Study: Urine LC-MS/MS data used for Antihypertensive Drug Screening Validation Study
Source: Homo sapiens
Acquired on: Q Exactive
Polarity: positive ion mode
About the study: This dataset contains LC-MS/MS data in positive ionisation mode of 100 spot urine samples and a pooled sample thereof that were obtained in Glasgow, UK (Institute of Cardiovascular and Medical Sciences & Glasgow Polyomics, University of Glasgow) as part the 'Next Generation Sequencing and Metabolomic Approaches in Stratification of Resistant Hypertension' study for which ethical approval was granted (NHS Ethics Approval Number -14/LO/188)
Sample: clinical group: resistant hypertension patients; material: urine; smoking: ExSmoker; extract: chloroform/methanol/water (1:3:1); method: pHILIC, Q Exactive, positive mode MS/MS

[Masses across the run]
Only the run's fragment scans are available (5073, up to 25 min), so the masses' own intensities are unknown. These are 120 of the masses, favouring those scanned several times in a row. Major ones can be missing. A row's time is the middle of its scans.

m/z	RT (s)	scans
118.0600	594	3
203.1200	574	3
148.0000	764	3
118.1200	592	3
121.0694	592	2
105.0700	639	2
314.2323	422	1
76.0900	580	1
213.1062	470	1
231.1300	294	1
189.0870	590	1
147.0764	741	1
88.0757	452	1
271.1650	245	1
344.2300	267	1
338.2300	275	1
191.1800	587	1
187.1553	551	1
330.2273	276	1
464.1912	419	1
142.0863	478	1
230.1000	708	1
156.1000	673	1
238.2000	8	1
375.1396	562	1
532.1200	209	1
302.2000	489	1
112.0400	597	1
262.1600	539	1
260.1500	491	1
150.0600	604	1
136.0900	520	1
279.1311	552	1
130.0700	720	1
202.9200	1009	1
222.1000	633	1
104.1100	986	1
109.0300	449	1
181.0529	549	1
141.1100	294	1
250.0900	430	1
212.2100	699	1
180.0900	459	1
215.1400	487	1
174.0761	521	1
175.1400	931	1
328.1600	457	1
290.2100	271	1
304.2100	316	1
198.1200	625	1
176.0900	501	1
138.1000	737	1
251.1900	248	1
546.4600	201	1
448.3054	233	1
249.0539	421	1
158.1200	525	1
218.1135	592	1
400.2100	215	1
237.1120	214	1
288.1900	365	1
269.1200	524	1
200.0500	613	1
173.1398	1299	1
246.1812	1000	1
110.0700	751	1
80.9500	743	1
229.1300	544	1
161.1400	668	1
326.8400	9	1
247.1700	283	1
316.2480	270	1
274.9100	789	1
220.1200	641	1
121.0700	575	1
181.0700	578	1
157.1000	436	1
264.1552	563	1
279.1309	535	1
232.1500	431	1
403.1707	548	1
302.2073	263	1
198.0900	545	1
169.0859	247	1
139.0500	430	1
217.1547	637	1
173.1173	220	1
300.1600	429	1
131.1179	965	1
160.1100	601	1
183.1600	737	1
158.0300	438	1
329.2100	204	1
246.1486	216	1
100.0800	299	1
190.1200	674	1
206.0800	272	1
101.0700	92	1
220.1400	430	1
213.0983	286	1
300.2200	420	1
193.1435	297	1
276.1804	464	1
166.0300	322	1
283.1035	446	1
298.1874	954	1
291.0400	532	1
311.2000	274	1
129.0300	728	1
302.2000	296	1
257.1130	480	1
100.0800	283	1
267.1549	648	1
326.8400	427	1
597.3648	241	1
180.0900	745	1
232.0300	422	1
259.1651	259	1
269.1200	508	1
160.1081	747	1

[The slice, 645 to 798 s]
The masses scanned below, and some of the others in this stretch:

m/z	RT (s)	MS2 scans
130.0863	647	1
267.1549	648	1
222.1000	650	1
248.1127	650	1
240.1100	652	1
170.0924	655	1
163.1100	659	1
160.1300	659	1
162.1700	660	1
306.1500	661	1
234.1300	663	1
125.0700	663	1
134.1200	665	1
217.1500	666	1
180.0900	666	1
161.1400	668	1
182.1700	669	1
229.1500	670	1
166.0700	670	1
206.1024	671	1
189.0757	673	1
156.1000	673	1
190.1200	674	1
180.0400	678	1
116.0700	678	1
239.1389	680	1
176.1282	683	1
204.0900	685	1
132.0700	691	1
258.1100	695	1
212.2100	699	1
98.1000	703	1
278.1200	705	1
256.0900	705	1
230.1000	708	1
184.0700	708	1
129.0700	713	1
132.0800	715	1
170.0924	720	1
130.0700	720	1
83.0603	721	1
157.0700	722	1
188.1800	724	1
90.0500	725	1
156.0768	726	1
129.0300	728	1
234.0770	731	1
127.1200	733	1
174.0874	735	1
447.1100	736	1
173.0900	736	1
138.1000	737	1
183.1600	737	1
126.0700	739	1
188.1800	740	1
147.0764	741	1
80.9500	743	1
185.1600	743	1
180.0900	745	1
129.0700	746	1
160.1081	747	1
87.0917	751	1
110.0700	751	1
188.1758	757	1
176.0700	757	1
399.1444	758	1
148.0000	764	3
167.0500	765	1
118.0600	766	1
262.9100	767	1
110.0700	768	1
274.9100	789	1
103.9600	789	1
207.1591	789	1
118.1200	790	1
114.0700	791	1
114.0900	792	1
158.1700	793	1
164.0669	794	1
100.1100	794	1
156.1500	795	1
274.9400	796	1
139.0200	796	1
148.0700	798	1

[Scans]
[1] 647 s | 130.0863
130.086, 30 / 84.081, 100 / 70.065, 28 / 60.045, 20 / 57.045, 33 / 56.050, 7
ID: Fragments with one fitting formula: 84.081 C5H10N+, 70.065 C4H8N+, 60.045 C2H6NO+, 57.045 C2H5N2+, 56.050 C3H6N+. Commonly read as 84.081 (lysine or pipecolate immonium), 70.065 (proline immonium), though other structures fit.

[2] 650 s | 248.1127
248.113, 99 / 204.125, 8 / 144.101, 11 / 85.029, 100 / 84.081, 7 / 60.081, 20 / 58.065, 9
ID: Neutral formula C10H17NO6 ([M+H]+); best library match Malonylcarnitine, SMILES C[N+](C)(C)CC(CC(=O)[O-])OC(=O)CC(=O)O.

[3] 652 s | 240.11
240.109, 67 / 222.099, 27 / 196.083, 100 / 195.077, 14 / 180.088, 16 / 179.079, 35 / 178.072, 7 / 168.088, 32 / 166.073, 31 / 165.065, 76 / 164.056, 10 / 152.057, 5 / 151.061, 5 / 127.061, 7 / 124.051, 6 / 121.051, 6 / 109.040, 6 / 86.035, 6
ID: [M+H]+ of Dihydrobiopterin (C9H13N5O3); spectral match. CC(O)C(O)C1=Nc2c([nH]c(N)nc2=O)NC1

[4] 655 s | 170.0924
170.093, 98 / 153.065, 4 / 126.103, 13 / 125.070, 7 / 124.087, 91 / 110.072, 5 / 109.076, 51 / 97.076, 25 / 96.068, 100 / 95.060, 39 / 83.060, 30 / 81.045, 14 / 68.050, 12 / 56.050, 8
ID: Fragments: 124.087 C6H10N3+, 109.076 C6H9N2+. [M+H]+ of 1-Methyl-L-histidine (C7H11N3O2); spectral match. Cn1cnc(CC(N)C(=O)O)c1

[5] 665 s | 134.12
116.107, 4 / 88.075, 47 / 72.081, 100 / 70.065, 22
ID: Not annotated.

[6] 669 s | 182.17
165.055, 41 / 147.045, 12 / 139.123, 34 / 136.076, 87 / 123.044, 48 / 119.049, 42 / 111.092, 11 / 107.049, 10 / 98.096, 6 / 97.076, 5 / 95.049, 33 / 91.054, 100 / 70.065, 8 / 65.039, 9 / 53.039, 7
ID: Unknown.

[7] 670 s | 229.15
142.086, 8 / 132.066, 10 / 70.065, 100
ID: Fragments with one fitting formula: 70.065 C4H8N+. Commonly read as 70.065 (proline immonium), though other structures fit.

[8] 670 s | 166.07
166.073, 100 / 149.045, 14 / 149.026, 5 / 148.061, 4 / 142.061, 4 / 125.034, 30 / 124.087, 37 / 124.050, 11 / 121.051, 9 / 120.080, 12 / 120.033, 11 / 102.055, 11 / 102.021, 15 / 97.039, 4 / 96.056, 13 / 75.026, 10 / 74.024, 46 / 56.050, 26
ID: Fragments with one fitting formula: 102.055 C4H8NO2+, 97.039 C4H5N2O+, 96.056 C4H6N3+, 74.024 C2H4NO2+, 56.050 C3H6N+.

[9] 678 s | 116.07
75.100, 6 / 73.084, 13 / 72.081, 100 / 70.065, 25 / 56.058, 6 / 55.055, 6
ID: Fragments with one fitting formula: 72.081 C4H10N+, 70.065 C4H8N+, 55.055 C4H7+. Commonly read as 70.065 (proline immonium), though other structures fit.

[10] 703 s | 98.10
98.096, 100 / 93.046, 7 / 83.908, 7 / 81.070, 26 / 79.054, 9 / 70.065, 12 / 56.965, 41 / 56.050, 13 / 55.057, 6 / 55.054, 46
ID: Unassigned.

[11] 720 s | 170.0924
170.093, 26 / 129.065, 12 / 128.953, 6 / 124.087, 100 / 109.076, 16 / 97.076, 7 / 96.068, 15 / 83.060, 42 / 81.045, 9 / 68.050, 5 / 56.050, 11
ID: The precursor loses CH2O2 (formic acid (or H2O + CO)) to 124.087. Putatively 3-methylhistidine (C7H11N3O2, [M+H]+): Cn1cncc1CC(N)C(=O)O Could also be alpha-Methylhistidine (CC(N)(Cc1c[nH]cn1)C(=O)O).

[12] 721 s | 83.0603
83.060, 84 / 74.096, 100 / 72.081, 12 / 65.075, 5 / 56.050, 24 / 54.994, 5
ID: Fragments with one fitting formula: 56.050 C3H6N+.

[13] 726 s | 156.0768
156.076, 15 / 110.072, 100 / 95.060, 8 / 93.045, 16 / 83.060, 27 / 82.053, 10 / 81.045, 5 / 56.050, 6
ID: Losses: CH2O2 (formic acid (or H2O + CO)) to 110.072. Marker ions: 110.072 histidine immonium. Putatively histidine (C6H9N3O2, [M+H]+): NC(Cc1c[nH]cn1)C(=O)O

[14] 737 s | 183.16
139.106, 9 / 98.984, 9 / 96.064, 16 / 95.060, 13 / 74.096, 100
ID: Fragments with one fitting formula: 95.060 C5H7N2+, 74.096 C4H12N+.

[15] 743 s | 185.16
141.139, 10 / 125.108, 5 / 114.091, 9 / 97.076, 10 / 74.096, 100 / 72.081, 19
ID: No annotation.

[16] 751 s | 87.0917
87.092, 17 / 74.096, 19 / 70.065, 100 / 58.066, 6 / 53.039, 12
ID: Fragments with one fitting formula: 70.065 C4H8N+, 58.066 C3H8N+. Commonly read as 70.065 (proline immonium), though other structures fit.

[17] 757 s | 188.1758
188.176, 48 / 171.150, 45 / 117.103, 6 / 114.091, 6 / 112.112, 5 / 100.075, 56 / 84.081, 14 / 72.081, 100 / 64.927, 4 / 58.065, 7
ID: Putatively N1-Acetylspermidine (C9H21N3O, [M+H]+): CC(=O)NCCCNCCCCN

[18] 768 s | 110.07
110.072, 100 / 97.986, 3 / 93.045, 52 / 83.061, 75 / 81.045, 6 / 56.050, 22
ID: Fragments with one fitting formula: 93.045 C5H5N2+, 83.061 C4H7N2+, 81.045 C4H5N2+, 56.050 C3H6N+.

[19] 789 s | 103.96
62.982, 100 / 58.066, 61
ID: Reads as inorganic or metal-containing ion.

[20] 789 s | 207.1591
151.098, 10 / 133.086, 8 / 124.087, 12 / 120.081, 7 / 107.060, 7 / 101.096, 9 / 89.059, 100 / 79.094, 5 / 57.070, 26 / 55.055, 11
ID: Fragments with one fitting formula: 151.098 C7H11N4+, 124.087 C6H10N3+, 101.096 C6H13O+, 89.059 C4H9O2+, 57.070 C4H9+. Commonly read as 89.059 (polyethylene glycol unit), though other structures fit.

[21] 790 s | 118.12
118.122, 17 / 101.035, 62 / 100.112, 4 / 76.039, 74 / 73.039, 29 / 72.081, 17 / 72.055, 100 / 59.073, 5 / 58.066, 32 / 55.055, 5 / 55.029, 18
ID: Fragments with one fitting formula: 72.081 C4H10N+, 58.066 C3H8N+.

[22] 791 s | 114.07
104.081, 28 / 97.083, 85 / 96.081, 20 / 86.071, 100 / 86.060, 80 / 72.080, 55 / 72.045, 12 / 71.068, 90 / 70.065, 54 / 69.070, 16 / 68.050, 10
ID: Not annotated.

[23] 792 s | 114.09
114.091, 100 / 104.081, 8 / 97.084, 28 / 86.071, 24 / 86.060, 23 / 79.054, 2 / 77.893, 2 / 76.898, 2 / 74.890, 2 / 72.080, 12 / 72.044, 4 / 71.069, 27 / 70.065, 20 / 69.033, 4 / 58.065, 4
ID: Fragments with one fitting formula: 86.071 C3H8N3+, 86.060 C4H8NO+, 72.080 C4H10N+, 72.044 C3H6NO+, 70.065 C4H8N+. Commonly read as 70.065 (proline immonium), though other structures fit.

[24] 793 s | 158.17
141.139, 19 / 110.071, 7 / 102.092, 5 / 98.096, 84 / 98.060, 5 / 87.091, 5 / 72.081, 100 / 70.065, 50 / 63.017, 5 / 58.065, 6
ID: No confident match or formula.

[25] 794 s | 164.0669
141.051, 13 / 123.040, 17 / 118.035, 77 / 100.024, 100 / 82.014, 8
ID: Reads as magnesium adduct ion (MgC6H10N3O+).

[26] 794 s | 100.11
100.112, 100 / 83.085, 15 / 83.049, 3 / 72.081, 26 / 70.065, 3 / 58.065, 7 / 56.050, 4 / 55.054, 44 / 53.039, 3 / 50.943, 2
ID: Fragments with one fitting formula: 83.085 C6H11+, 70.065 C4H8N+.

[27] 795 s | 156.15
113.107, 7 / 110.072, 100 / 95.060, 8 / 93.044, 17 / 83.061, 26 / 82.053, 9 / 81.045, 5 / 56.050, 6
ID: Fragments with one fitting formula: 113.107 C6H13N2+, 83.061 C4H7N2+, 56.050 C3H6N+.

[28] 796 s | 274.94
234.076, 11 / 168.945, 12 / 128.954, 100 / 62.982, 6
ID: Reads as inorganic or metal-containing ion.

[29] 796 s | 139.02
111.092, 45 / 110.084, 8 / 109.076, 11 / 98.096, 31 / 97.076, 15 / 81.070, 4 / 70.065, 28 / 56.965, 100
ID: No annotation.

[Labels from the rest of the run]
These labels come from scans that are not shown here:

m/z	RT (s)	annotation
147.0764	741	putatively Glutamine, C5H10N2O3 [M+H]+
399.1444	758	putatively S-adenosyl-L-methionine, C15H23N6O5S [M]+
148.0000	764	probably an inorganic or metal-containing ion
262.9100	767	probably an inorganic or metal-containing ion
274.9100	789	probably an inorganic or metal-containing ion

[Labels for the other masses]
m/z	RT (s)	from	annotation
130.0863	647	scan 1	unlabelled
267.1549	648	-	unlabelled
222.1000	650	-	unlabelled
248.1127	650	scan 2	putatively Malonylcarnitine, C10H17NO6 [M+H]+
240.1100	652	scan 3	putatively Dihydrobiopterin, C9H13N5O3 [M+H]+
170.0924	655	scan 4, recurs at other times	putatively 1-Methyl-L-histidine, C7H11N3O2 [M+H]+ (perhaps background, or a peak's tail)
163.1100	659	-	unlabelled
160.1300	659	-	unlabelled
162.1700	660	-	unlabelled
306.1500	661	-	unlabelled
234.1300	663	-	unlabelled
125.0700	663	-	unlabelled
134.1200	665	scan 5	unlabelled
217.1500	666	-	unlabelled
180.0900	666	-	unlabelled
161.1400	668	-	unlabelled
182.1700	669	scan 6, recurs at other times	unlabelled (perhaps background, or a peak's tail)
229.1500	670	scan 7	unlabelled
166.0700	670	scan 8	unlabelled
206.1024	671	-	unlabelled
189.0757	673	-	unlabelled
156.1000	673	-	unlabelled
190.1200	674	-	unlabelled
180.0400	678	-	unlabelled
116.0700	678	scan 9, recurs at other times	unlabelled (perhaps background, or a peak's tail)
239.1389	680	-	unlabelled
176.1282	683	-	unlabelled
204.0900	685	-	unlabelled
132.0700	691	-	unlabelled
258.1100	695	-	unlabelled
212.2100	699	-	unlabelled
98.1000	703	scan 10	unlabelled
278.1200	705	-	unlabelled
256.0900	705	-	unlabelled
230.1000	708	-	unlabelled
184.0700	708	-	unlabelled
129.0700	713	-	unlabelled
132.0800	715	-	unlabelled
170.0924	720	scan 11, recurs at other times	putatively 3-methylhistidine or an isomer, C7H11N3O2 [M+H]+ (perhaps background, or a peak's tail)
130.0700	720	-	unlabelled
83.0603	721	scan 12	unlabelled
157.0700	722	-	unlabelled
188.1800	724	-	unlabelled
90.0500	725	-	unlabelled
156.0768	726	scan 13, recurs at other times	putatively histidine, C6H9N3O2 [M+H]+ (perhaps background, or a peak's tail)
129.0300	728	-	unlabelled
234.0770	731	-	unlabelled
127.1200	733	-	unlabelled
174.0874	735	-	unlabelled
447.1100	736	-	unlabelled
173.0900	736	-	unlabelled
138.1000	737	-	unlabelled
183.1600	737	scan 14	unlabelled
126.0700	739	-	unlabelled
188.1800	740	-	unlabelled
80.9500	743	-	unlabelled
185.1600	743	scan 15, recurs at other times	unlabelled (perhaps background, or a peak's tail)
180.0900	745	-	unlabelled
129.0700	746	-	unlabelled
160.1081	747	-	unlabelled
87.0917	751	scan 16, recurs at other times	unlabelled (perhaps background, or a peak's tail)
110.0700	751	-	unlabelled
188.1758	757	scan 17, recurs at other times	putatively N1-Acetylspermidine, C9H21N3O [M+H]+ (perhaps background, or a peak's tail)
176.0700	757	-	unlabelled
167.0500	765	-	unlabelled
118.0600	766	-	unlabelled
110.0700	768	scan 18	unlabelled
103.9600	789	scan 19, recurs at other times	probably an inorganic or metal-containing ion (perhaps background, or a peak's tail)
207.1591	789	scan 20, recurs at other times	unlabelled (perhaps background, or a peak's tail)
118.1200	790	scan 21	unlabelled
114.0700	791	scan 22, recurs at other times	unlabelled (perhaps background, or a peak's tail)
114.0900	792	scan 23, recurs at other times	unlabelled (perhaps background, or a peak's tail)
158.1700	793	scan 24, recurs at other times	unlabelled (perhaps background, or a peak's tail)
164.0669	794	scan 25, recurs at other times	probably a magnesium adduct ion (perhaps background, or a peak's tail)
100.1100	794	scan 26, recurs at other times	unlabelled (perhaps background, or a peak's tail)
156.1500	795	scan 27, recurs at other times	unlabelled (perhaps background, or a peak's tail)
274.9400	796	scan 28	probably an inorganic or metal-containing ion
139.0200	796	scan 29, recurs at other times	unlabelled (perhaps background, or a peak's tail)
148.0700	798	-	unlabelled